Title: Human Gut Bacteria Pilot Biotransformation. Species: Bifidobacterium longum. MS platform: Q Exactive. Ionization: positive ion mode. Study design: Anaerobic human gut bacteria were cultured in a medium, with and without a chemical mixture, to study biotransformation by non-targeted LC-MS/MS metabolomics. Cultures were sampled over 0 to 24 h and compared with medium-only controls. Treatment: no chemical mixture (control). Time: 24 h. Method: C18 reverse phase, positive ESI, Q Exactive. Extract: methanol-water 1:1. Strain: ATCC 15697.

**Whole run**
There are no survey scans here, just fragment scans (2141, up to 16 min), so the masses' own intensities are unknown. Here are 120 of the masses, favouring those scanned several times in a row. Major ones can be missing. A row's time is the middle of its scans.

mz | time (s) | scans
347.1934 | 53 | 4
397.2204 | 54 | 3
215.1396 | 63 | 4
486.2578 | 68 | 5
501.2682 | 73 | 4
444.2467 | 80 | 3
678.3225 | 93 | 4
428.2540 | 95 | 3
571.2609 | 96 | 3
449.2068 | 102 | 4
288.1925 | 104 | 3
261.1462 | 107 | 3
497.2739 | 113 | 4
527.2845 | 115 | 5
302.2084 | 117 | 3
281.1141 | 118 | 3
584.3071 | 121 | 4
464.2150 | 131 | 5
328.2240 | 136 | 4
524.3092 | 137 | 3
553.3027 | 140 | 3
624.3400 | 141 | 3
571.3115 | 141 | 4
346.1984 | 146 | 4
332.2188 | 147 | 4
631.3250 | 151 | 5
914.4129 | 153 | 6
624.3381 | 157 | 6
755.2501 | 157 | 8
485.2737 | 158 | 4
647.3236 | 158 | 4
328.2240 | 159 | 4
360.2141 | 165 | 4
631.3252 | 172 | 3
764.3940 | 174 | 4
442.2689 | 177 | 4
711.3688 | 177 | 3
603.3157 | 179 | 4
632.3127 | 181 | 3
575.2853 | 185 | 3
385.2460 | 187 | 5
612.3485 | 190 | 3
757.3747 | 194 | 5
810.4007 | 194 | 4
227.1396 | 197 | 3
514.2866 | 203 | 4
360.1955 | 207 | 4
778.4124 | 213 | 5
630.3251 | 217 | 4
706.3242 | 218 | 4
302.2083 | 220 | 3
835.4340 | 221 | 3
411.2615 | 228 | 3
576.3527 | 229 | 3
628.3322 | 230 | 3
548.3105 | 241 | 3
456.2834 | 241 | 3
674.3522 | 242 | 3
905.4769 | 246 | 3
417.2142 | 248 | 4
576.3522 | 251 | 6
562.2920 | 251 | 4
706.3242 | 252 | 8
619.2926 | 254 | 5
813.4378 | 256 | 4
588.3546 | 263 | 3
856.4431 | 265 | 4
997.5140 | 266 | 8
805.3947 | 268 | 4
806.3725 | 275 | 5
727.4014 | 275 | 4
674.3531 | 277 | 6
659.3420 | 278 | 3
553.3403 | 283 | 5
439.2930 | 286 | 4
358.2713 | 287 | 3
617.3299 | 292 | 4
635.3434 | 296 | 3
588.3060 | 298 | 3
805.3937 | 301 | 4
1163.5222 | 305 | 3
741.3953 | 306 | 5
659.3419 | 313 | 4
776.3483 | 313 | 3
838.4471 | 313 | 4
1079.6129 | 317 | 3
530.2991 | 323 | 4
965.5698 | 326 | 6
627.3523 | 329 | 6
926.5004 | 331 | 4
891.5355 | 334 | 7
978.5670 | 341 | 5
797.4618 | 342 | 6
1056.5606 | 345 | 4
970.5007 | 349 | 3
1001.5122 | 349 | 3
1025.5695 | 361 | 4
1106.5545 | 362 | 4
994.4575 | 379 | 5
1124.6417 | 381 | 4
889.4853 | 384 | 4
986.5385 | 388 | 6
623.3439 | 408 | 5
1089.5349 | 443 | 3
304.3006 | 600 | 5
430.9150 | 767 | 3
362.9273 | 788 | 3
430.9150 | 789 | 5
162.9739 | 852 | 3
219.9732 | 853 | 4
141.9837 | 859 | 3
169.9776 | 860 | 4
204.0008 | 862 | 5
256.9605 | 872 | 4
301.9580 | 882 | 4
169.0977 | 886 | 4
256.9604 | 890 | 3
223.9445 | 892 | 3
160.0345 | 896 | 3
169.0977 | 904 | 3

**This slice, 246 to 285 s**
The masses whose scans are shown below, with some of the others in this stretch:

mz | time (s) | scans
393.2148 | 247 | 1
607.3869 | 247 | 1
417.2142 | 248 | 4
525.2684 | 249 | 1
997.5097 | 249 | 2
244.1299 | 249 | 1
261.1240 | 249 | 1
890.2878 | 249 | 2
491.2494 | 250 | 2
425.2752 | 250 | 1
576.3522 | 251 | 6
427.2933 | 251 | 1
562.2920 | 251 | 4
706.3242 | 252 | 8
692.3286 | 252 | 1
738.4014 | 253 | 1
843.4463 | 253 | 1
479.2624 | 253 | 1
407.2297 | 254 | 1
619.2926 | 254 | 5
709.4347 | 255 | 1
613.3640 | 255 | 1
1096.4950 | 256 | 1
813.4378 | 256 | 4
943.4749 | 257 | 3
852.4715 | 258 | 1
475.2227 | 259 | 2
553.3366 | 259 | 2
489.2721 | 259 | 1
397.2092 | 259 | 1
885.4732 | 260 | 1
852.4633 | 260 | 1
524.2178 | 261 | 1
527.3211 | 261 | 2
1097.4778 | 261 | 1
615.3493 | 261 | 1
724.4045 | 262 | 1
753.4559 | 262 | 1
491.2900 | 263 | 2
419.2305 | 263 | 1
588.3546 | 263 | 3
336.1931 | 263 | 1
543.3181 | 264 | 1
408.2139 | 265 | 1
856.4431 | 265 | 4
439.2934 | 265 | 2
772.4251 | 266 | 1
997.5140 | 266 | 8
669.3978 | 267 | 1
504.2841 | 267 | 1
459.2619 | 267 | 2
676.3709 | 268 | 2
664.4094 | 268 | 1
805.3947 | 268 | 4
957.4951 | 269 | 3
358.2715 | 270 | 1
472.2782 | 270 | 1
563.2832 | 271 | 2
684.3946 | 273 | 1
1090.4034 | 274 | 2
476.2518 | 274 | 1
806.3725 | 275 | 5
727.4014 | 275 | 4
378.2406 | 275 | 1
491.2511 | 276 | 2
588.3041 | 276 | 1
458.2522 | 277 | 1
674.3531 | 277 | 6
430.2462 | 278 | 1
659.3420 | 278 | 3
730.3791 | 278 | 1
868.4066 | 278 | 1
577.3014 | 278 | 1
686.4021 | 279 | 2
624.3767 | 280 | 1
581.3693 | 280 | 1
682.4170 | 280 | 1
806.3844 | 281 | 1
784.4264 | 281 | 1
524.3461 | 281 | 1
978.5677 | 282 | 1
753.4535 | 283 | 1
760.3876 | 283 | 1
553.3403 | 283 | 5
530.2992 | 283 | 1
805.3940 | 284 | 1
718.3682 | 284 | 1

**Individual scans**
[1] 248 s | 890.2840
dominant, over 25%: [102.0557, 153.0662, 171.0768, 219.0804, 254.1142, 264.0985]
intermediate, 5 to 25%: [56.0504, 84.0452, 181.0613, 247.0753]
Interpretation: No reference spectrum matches. Formula: undetermined. By mass alone: 171.0768 C7H11N2O3+, 153.0662 C7H9N2O2+, 102.0557 C4H8NO2+, 84.0452 C4H6NO+. Commonly read as 84.0452 (glutamate or glutamine fragment), though other structures fit.

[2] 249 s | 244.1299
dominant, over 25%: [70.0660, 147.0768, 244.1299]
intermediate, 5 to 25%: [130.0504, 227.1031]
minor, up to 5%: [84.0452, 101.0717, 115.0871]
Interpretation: [M+H]+ of C10H17N3O4; probably Pro-Gln, NC(=O)CCC(NC(=O)C1CCCN1)C(=O)O or a near isomer. Estimated probability 0.84. Likely class: Carboxylic acids and derivatives.
Peaks: 244.1299 C10H18N3O4+ precursor; 227.1031 C10H15N2O4+; 147.0768 C5H11N2O3+; 130.0504 C5H8NO3+; 70.0660 C4H8N+

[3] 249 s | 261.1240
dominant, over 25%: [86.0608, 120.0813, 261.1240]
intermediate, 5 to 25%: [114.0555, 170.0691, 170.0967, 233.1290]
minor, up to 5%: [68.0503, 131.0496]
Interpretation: [M+H]+ of C14H16N2O3, probably cyclo(Phe-4-Hyp), O=C1C(Cc2ccccc2)N=C(O)C2CC(O)CN12. Estimated probability 0.73. Likely class: Carboxylic acids and derivatives.
Possible structures for C14H16N2O3 [M+H]+ (probability): 0.73 cyclo(Phe-4-Hyp), O=C1C(Cc2ccccc2)N=C(O)C2CC(O)CN12; 0.10 cyclo(-L-Phe-D-6-Hyp), O=C1C(Cc2ccccc2)N=C(O)C2(O)CCCN12; 0.17 not listed
Peaks: 261.1240 C14H17N2O3+ precursor; 233.1290 C13H17N2O2+; 170.0967 C12H12N+; 170.0691 C7H10N2O3+•; 131.0496 C9H7O+; 120.0813 C8H10N+ phenylalanine immonium; 114.0555 C5H8NO2+; 86.0608 C4H8NO+

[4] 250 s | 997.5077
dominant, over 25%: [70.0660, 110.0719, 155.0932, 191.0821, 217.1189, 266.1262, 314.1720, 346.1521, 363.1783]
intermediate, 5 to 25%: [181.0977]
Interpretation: Best ion formula, uncertain: C46H69N12O13+. Estimated probability 0.76.
Peaks: 314.1720 C14H24N3O5+; 266.1262 C11H16N5O3+; 217.1189 C9H17N2O4+; 191.0821 C10H11N2O2+; 181.0977 C9H13N2O2+; 155.0932 C6H11N4O+; 110.0719 C5H8N3+; 70.0660 C4H8N+

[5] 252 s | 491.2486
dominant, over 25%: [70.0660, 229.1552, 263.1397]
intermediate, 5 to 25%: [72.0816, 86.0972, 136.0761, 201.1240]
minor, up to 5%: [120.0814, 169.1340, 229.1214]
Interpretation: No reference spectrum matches. Formula: undetermined. By mass alone: 136.0761 C8H10NO+, 86.0972 C5H12N+.

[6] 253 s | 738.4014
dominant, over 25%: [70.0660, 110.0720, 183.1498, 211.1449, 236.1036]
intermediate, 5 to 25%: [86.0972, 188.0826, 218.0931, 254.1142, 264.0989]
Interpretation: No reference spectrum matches. Formula: undetermined. By mass alone: 110.0720 C5H8N3+, 86.0972 C5H12N+. Commonly read as 110.0720 (histidine immonium), 86.0972 (leucine or isoleucine immonium), though other structures fit.

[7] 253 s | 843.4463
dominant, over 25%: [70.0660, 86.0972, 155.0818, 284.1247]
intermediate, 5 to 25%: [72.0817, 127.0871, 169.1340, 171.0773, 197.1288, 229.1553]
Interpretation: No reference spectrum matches. Formula: undetermined. By mass alone: 171.0773 C7H11N2O3+, 169.1340 C9H17N2O+, 155.0818 C7H11N2O2+, 127.0871 C6H11N2O+, 86.0972 C5H12N+. Commonly read as 86.0972 (leucine or isoleucine immonium), though other structures fit.

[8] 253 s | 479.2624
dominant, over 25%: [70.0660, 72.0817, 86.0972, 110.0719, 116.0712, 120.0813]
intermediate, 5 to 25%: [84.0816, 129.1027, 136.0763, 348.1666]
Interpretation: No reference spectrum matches. Formula: undetermined. By mass alone: 136.0763 C8H10NO+, 129.1027 C6H13N2O+, 120.0813 C8H10N+, 116.0712 C5H10NO2+, 110.0719 C5H8N3+, 86.0972 C5H12N+, 84.0816 C5H10N+. Commonly read as 120.0813 (phenylalanine immonium), 110.0719 (histidine immonium), 86.0972 (leucine or isoleucine immonium), though other structures fit.

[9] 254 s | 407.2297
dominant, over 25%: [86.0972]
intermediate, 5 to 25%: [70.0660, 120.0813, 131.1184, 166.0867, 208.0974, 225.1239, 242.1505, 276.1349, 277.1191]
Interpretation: [M+H]+ of C20H30N4O5; a weak lead is Leu-Gln-Phe, CC(C)CC(N)C(=O)NC(CCC(N)=O)C(=O)NC(Cc1ccccc1)C(=O)O or something close to it. Estimated probability 0.52. Likely class: Polypeptides.
Peaks: 277.1191 C14H17N2O4+; 276.1349 C14H18N3O3+; 242.1505 C11H20N3O3+; 225.1239 C11H17N2O3+; 208.0974 C11H14NO3+; 166.0867 C9H12NO2+; 131.1184 C6H15N2O+; 120.0813 C8H10N+; 86.0972 C5H12N+; 70.0660 C4H8N+

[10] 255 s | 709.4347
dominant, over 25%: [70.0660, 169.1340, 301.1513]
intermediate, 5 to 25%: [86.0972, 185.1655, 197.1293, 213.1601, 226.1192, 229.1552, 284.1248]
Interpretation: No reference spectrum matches. Formula: undetermined. By mass alone: 169.1340 C9H17N2O+, 86.0972 C5H12N+.

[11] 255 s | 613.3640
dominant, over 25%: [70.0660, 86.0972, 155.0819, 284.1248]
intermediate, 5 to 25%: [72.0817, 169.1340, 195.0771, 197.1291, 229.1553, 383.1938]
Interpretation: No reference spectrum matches. Formula: undetermined. By mass alone: 169.1340 C9H17N2O+, 155.0819 C7H11N2O2+, 86.0972 C5H12N+. Commonly read as 86.0972 (leucine or isoleucine immonium), though other structures fit.

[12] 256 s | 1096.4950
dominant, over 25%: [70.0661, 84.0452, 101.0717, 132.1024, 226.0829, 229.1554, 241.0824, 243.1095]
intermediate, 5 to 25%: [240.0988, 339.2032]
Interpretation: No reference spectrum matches. Formula: undetermined. By mass alone: 132.1024 C6H14NO2+, 101.0717 C4H9N2O+, 84.0452 C4H6NO+. Commonly read as 84.0452 (glutamate or glutamine fragment), though other structures fit.

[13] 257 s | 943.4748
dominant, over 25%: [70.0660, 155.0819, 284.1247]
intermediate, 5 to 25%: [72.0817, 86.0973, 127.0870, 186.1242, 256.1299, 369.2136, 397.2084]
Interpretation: Best ion formula, uncertain: C40H67N10O16+. Estimated probability 0.74.
Peaks: 284.1247 C12H18N3O5+; 256.1299 C11H18N3O4+; 186.1242 C8H16N3O2+; 155.0819 C7H11N2O2+; 127.0870 C6H11N2O+; 86.0973 C5H12N+; 72.0817 C4H10N+; 70.0660 C4H8N+

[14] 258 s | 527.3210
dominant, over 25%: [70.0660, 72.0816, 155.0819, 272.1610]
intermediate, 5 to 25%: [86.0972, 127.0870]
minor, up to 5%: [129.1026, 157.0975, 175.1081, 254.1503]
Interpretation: Best ion formula, uncertain: C24H43N6O7+. Estimated probability 0.54.
Peaks: 272.1610 C12H22N3O4+; 155.0819 C7H11N2O2+; 127.0870 C6H11N2O+; 86.0972 C5H12N+; 72.0816 C4H10N+; 70.0660 C4H8N+

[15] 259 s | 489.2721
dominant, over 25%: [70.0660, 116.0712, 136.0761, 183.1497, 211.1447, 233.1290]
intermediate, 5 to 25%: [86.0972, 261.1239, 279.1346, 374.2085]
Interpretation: [M+H]+ of C25H36N4O6; a weak lead is CC(C)CC(N)C(=O)N1CCCC1C(=O)NC(Cc1ccc(O)cc1)C(=O)N1CCCC1C(=O)O or something close to it. Estimated probability 0.51. Likely class: Polypeptides.
Possible structures for C25H36N4O6 [M+H]+ (probability): 0.11 CC(C)CC(N)C(=O)N1CCCC1C(=O)NC(Cc1ccc(O)cc1)C(=O)N1CCCC1C(=O)O; 0.89 not listed
Peaks: 374.2085 C20H28N3O4+; 279.1346 C14H19N2O4+; 261.1239 C14H17N2O3+; 233.1290 C13H17N2O2+; 211.1447 C11H19N2O2+; 183.1497 C10H19N2O+; 136.0761 C8H10NO+; 116.0712 C5H10NO2+; 86.0972 C5H12N+; 70.0660 C4H8N+

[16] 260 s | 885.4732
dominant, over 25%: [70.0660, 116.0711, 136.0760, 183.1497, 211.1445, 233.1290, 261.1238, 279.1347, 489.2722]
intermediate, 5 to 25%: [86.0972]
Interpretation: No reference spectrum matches. Formula: undetermined. By mass alone: 136.0760 C8H10NO+, 116.0711 C5H10NO2+, 86.0972 C5H12N+. Commonly read as 136.0760 (tyrosine immonium), 86.0972 (leucine or isoleucine immonium), though other structures fit.

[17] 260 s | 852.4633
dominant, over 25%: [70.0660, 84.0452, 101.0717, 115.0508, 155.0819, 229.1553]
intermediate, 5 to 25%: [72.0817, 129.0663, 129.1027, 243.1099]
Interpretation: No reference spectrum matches. Formula: undetermined. By mass alone: 155.0819 C7H11N2O2+, 129.1027 C6H13N2O+, 129.0663 C5H9N2O2+, 115.0508 C4H7N2O2+, 101.0717 C4H9N2O+, 84.0452 C4H6NO+. Commonly read as 84.0452 (glutamate or glutamine fragment), though other structures fit.

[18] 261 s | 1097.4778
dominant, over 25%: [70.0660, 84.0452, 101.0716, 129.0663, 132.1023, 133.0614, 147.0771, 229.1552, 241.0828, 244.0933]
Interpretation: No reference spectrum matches. Formula: undetermined. By mass alone: 147.0771 C5H11N2O3+, 132.1023 C6H14NO2+, 129.0663 C5H9N2O2+, 101.0716 C4H9N2O+, 84.0452 C4H6NO+. Commonly read as 84.0452 (glutamate or glutamine fragment), though other structures fit.

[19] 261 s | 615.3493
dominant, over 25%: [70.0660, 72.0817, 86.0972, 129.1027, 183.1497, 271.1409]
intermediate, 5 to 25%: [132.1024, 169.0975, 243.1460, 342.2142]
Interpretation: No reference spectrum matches. Formula: undetermined. By mass alone: 169.0975 C8H13N2O2+, 132.1024 C6H14NO2+, 129.1027 C6H13N2O+, 86.0972 C5H12N+. Commonly read as 86.0972 (leucine or isoleucine immonium), though other structures fit.

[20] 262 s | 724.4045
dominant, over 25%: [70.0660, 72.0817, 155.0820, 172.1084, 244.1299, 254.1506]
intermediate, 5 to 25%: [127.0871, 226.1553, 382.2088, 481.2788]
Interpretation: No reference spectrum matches. Formula: undetermined. By mass alone: 172.1084 C7H14N3O2+, 155.0820 C7H11N2O2+, 127.0871 C6H11N2O+.

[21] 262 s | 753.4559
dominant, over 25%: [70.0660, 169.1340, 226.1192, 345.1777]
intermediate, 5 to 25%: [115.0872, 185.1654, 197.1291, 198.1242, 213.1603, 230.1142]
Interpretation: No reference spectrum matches. Formula: undetermined. By mass alone: 169.1340 C9H17N2O+, 115.0872 C5H11N2O+.

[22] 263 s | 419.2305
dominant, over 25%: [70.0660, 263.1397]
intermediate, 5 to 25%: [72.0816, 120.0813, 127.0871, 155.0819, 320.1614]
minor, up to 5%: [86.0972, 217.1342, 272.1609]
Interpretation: Best ion formula, uncertain: C21H31N4O5+. This ion alone may not settle the call. Estimated probability 0.74.
Peaks: 320.1614 C16H22N3O4+; 272.1609 C12H22N3O4+; 263.1397 C14H19N2O3+; 217.1342 C13H17N2O+; 155.0819 C7H11N2O2+; 127.0871 C6H11N2O+; 120.0813 C8H10N+; 72.0816 C4H10N+; 70.0660 C4H8N+

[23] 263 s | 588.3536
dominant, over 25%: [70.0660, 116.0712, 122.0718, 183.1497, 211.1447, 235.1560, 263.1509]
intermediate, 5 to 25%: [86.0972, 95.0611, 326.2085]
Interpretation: Best ion formula, uncertain: C29H46N7O6+. This scan alone may not settle the call. Estimated probability 0.66.
Peaks: 326.2085 C16H28N3O4+; 263.1509 C13H19N4O2+; 235.1560 C12H19N4O+; 211.1447 C11H19N2O2+; 183.1497 C10H19N2O+; 122.0718 C6H8N3+; 116.0712 C5H10NO2+; 95.0611 C5H7N2+; 86.0972 C5H12N+; 70.0660 C4H8N+

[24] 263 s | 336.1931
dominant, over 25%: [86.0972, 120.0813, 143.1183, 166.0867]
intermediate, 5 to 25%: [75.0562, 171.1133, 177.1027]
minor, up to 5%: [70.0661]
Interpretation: C17H26N3O4+; most likely C17H25N3O4 as [M+H]+. No structure assigned. Estimated probability 0.99.
Possible structures for C17H25N3O4 [M+H]+ (probability): 0.22 Gly-Ile-Phe, CCC(C)C(NC(=O)CN)C(=O)NC(Cc1ccccc1)C(=O)O; 0.19 Gly-Leu-Phe, CC(C)CC(NC(=O)CN)C(=O)NC(Cc1ccccc1)C(=O)O; 0.59 not listed
Peaks: 177.1027 C10H13N2O+; 171.1133 C8H15N2O2+; 166.0867 C9H12NO2+; 143.1183 C7H15N2O+; 120.0813 C8H10N+; 86.0972 C5H12N+; 75.0562 C2H7N2O+

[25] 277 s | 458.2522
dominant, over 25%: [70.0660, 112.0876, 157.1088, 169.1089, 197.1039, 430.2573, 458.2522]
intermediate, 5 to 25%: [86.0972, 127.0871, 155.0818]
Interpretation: Best ion formula, uncertain: C22H32N7O4+. Estimated probability 0.80. Likely class: Carboxylic acids and derivatives.
Possible structures for C22H31N7O4 [M+H]+ (probability): 0.08 N=C(N)NCCCC1NC(=O)CNC(=O)C2CCCN2C(=O)C(Cc2ccccc2)NC1=O (in silico); 0.04 N=C(N)NCCCC1NC(=O)C(Cc2ccccc2)NC(=O)C2CCCN2C(=O)CNC1=O (in silico); 0.88 not listed
Peaks: 458.2522 C22H32N7O4+ precursor; 430.2573 C21H32N7O3+; 197.1039 C8H13N4O2+; 169.1089 C7H13N4O+; 157.1088 C6H13N4O+; 155.0818 C7H11N2O2+; 127.0871 C6H11N2O+; 112.0876 C5H10N3+; 86.0972 C5H12N+; 70.0660 C4H8N+

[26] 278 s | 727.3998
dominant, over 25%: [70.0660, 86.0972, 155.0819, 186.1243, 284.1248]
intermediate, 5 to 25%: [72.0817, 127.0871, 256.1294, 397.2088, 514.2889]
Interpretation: Best ion formula, uncertain: C32H55N8O11+. Estimated probability 0.64.
Peaks: 514.2889 C23H40N5O8+; 284.1248 C12H18N3O5+; 256.1294 C11H18N3O4+; 186.1243 C8H16N3O2+; 155.0819 C7H11N2O2+; 127.0871 C6H11N2O+; 86.0972 C5H12N+; 72.0817 C4H10N+; 70.0660 C4H8N+

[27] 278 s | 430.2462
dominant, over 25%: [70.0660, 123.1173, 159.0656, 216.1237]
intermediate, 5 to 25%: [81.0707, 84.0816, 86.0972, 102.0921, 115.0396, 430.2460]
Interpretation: Best ion formula, uncertain: C21H36NO8+. Estimated probability 0.58.
Possible structures for C21H35NO8 [M+H]+ (probability): 0.14 CC1(C)CC(OC(=O)CCCC(=O)O)CC(C)(C)N1CCOC(=O)CCCC(=O)O (in silico); 0.86 not listed
Peaks: 430.2460 C21H36NO8+ precursor; 216.1237 C10H18NO4+; 159.0656 C7H11O4+; 123.1173 C9H15+; 115.0396 C5H7O3+; 102.0921 C5H12NO+; 86.0972 C5H12N+; 84.0816 C5H10N+; 81.0707 C6H9+; 70.0660 C4H8N+

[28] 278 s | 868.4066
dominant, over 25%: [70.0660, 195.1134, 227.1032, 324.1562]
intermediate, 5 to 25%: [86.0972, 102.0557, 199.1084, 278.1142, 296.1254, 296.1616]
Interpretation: C37H58N9O15+; most likely C37H57N9O15 as [M+H]+. No structure assigned. Estimated probability 0.87. Likely class: Polypeptides.
Peaks: 324.1562 C15H22N3O5+; 296.1616 C14H22N3O4+; 296.1254 C13H18N3O5+; 278.1142 C13H16N3O4+; 227.1032 C10H15N2O4+; 199.1084 C9H15N2O3+; 195.1134 C10H15N2O2+; 102.0557 C4H8NO2+; 86.0972 C5H12N+; 70.0660 C4H8N+

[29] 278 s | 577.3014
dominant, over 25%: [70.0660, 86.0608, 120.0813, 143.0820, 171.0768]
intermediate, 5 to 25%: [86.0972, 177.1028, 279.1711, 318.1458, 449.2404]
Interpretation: Best ion formula, uncertain: C27H41N6O8+. The call may need more than this one scan. Estimated probability 0.63.
Peaks: 449.2404 C22H33N4O6+; 318.1458 C16H20N3O4+; 279.1711 C15H23N2O3+; 177.1028 C10H13N2O+; 171.0768 C7H11N2O3+; 143.0820 C6H11N2O2+; 120.0813 C8H10N+; 86.0972 C5H12N+; 86.0608 C4H8NO+; 70.0660 C4H8N+

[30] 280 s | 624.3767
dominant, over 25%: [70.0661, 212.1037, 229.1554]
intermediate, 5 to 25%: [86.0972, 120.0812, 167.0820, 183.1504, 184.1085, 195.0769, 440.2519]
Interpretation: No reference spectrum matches. Formula: undetermined. By mass alone: 167.0820 C8H11N2O2+, 120.0812 C8H10N+, 86.0972 C5H12N+.

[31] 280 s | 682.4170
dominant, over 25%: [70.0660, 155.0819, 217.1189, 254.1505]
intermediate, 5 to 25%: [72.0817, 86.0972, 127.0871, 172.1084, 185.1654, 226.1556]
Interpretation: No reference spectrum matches. Formula: undetermined. By mass alone: 172.1084 C7H14N3O2+, 155.0819 C7H11N2O2+, 127.0871 C6H11N2O+, 86.0972 C5H12N+.

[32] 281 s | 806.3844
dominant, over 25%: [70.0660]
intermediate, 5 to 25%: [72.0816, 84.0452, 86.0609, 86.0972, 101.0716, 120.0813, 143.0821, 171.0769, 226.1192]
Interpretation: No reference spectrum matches. Formula: undetermined. By mass alone: 171.0769 C7H11N2O3+, 143.0821 C6H11N2O2+, 120.0813 C8H10N+, 101.0716 C4H9N2O+, 86.0972 C5H12N+, 86.0609 C4H8NO+, 84.0452 C4H6NO+. Commonly read as 120.0813 (phenylalanine immonium), 86.0972 (leucine or isoleucine immonium), 84.0452 (glutamate or glutamine fragment), though other structures fit.

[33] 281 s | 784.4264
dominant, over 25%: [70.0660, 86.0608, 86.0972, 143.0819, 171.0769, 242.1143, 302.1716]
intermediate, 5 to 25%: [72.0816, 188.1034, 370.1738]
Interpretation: Best ion formula, uncertain: C39H58N7O10+. The call may need more than this one scan. Estimated probability 0.53.
Peaks: 370.1738 C15H24N5O6+; 302.1716 C13H24N3O5+; 242.1143 C10H16N3O4+; 188.1034 C7H14N3O3+; 171.0769 C7H11N2O3+; 143.0819 C6H11N2O2+; 86.0972 C5H12N+; 86.0608 C4H8NO+; 72.0816 C4H10N+; 70.0660 C4H8N+

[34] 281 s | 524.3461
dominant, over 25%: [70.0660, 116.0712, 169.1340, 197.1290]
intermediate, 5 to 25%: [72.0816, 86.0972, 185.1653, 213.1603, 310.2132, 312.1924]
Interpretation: [M+H]+ of C26H45N5O6; a weak lead is CC(C)CC(NC(=O)C(N)C(C)C)C(=O)N1CCCC1C(=O)NC(C(=O)N1CCCC1C(=O)O)C(C)C or something close to it. Estimated probability 0.61. Likely class: Polypeptides.
Peaks: 312.1924 C15H26N3O4+; 310.2132 C16H28N3O3+; 213.1603 C11H21N2O2+; 197.1290 C10H17N2O2+; 185.1653 C10H21N2O+; 169.1340 C9H17N2O+; 116.0712 C5H10NO2+; 86.0972 C5H12N+; 72.0816 C4H10N+; 70.0660 C4H8N+

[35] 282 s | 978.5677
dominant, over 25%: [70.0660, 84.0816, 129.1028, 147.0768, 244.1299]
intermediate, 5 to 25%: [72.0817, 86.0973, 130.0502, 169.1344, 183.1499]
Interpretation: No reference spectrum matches. Formula: undetermined. By mass alone: 169.1344 C9H17N2O+, 147.0768 C5H11N2O3+, 130.0502 C5H8NO3+, 129.1028 C6H13N2O+, 86.0973 C5H12N+, 84.0816 C5H10N+. Commonly read as 84.0816 (lysine or pipecolate immonium), though other structures fit.

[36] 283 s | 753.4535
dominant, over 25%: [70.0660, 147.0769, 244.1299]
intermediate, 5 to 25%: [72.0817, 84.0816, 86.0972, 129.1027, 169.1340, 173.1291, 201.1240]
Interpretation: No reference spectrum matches. Formula: undetermined. By mass alone: 173.1291 C8H17N2O2+, 169.1340 C9H17N2O+, 147.0769 C5H11N2O3+, 129.1027 C6H13N2O+, 86.0972 C5H12N+, 84.0816 C5H10N+.

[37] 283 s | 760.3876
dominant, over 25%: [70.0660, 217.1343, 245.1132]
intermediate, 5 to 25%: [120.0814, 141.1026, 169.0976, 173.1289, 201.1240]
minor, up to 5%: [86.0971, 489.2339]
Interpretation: Best ion formula, uncertain: C36H54N7O11+. Estimated probability 0.65.
Peaks: 245.1132 C10H17N2O5+; 217.1343 C13H17N2O+; 201.1240 C9H17N2O3+; 173.1289 C8H17N2O2+; 169.0976 C8H13N2O2+; 141.1026 C7H13N2O+; 120.0814 C8H10N+; 86.0971 C5H12N+; 70.0660 C4H8N+

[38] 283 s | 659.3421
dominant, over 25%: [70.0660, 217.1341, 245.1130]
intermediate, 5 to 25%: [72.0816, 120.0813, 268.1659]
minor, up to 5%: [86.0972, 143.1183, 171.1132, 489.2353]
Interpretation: [M+H]+ of C32H46N6O9; probably CC(NC(=O)C(N)C(C)C)C(=O)N1CCCC1C(=O)NC(Cc1ccccc1)C(=O)N1CCCC1C(=O)NC(CCC(=O)O)C(=O)O or a near isomer. Estimated probability 0.74. Likely class: Carboxylic acids and derivatives.
Peaks: 268.1659 C13H22N3O3+; 245.1130 C8H15N5O4+•; 217.1341 C13H17N2O+; 171.1132 C8H15N2O2+; 120.0813 C8H10N+; 72.0816 C4H10N+; 70.0660 C4H8N+

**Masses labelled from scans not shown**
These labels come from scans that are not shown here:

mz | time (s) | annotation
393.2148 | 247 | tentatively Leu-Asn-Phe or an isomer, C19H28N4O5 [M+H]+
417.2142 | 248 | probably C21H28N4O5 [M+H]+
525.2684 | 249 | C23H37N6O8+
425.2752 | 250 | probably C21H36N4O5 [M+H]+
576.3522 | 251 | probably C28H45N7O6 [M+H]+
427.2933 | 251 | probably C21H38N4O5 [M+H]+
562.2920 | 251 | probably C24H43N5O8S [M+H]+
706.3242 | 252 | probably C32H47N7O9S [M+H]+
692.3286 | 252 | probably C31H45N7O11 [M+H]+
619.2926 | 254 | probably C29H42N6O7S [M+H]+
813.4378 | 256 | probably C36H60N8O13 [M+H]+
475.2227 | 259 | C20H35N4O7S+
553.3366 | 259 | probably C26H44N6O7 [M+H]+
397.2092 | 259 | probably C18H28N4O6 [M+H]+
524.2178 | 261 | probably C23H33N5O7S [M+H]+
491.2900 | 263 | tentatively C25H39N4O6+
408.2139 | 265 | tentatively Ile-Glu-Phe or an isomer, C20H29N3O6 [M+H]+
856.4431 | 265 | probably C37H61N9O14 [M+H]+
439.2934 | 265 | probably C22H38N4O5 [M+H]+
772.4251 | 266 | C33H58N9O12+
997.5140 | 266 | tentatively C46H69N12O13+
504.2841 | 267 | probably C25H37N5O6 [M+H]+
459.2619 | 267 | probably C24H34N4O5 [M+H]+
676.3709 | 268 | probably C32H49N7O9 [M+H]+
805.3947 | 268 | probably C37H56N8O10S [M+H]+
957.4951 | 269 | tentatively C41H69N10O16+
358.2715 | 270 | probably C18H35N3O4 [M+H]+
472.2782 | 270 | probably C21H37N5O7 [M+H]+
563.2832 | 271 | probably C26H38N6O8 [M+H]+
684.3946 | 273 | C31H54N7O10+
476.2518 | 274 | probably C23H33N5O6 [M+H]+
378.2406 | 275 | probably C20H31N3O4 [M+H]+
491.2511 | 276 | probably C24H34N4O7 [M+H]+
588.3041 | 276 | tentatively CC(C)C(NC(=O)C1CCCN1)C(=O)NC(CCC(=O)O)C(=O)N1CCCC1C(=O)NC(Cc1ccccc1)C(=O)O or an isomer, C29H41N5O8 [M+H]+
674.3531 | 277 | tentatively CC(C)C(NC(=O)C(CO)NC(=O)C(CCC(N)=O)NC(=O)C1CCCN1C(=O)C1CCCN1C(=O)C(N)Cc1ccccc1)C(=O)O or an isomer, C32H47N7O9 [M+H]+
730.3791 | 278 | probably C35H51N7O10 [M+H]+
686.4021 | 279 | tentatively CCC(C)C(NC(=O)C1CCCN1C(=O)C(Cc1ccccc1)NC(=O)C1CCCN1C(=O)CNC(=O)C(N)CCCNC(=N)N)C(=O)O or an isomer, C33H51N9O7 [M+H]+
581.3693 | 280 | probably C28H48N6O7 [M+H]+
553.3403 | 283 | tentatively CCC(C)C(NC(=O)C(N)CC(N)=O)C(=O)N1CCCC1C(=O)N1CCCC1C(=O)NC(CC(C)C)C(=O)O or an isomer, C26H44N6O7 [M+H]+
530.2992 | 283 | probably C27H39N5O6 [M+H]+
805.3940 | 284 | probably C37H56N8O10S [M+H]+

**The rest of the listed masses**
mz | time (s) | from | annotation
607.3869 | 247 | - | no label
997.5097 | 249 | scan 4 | tentatively C46H69N12O13+
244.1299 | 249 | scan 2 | likely Pro-Gln or an isomer, C10H17N3O4 [M+H]+
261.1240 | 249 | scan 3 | likely cyclo(Phe-4-Hyp), C14H16N2O3 [M+H]+
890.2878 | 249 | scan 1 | no label
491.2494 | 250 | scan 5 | no label
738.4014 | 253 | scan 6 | no label
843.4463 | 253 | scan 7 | no label
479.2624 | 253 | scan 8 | no label
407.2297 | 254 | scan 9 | tentatively Leu-Gln-Phe or an isomer, C20H30N4O5 [M+H]+
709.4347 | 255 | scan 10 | no label
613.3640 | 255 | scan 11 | no label
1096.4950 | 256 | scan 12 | no label
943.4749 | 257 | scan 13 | tentatively C40H67N10O16+
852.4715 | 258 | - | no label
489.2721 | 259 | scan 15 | tentatively CC(C)CC(N)C(=O)N1CCCC1C(=O)NC(Cc1ccc(O)cc1)C(=O)N1CCCC1C(=O)O or an isomer, C25H36N4O6 [M+H]+
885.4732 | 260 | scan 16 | no label
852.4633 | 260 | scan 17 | no label
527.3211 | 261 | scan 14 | tentatively C24H43N6O7+
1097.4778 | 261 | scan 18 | no label
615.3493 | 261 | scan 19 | no label
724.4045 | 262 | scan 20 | no label
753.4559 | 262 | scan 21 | no label
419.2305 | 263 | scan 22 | tentatively C21H31N4O5+
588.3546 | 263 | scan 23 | tentatively C29H46N7O6+
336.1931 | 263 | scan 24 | probably C17H25N3O4 [M+H]+
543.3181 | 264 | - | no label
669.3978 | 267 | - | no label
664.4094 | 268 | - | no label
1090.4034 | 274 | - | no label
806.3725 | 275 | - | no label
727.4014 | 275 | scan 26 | tentatively C32H55N8O11+
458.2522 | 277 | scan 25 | tentatively C22H32N7O4+
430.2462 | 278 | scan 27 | tentatively C21H36NO8+
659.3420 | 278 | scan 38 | likely CC(NC(=O)C(N)C(C)C)C(=O)N1CCCC1C(=O)NC(Cc1ccccc1)C(=O)N1CCCC1C(=O)NC(CCC(=O)O)C(=O)O or an isomer, C32H46N6O9 [M+H]+
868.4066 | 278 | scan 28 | probably C37H57N9O15 [M+H]+
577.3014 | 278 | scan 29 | tentatively C27H41N6O8+
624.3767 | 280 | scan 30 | no label
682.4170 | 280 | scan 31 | no label
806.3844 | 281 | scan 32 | no label
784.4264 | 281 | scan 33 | tentatively C39H58N7O10+
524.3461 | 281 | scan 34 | tentatively CC(C)CC(NC(=O)C(N)C(C)C)C(=O)N1CCCC1C(=O)NC(C(=O)N1CCCC1C(=O)O)C(C)C or an isomer, C26H45N5O6 [M+H]+
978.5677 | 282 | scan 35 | no label
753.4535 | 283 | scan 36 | no label
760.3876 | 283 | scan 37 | tentatively C36H54N7O11+
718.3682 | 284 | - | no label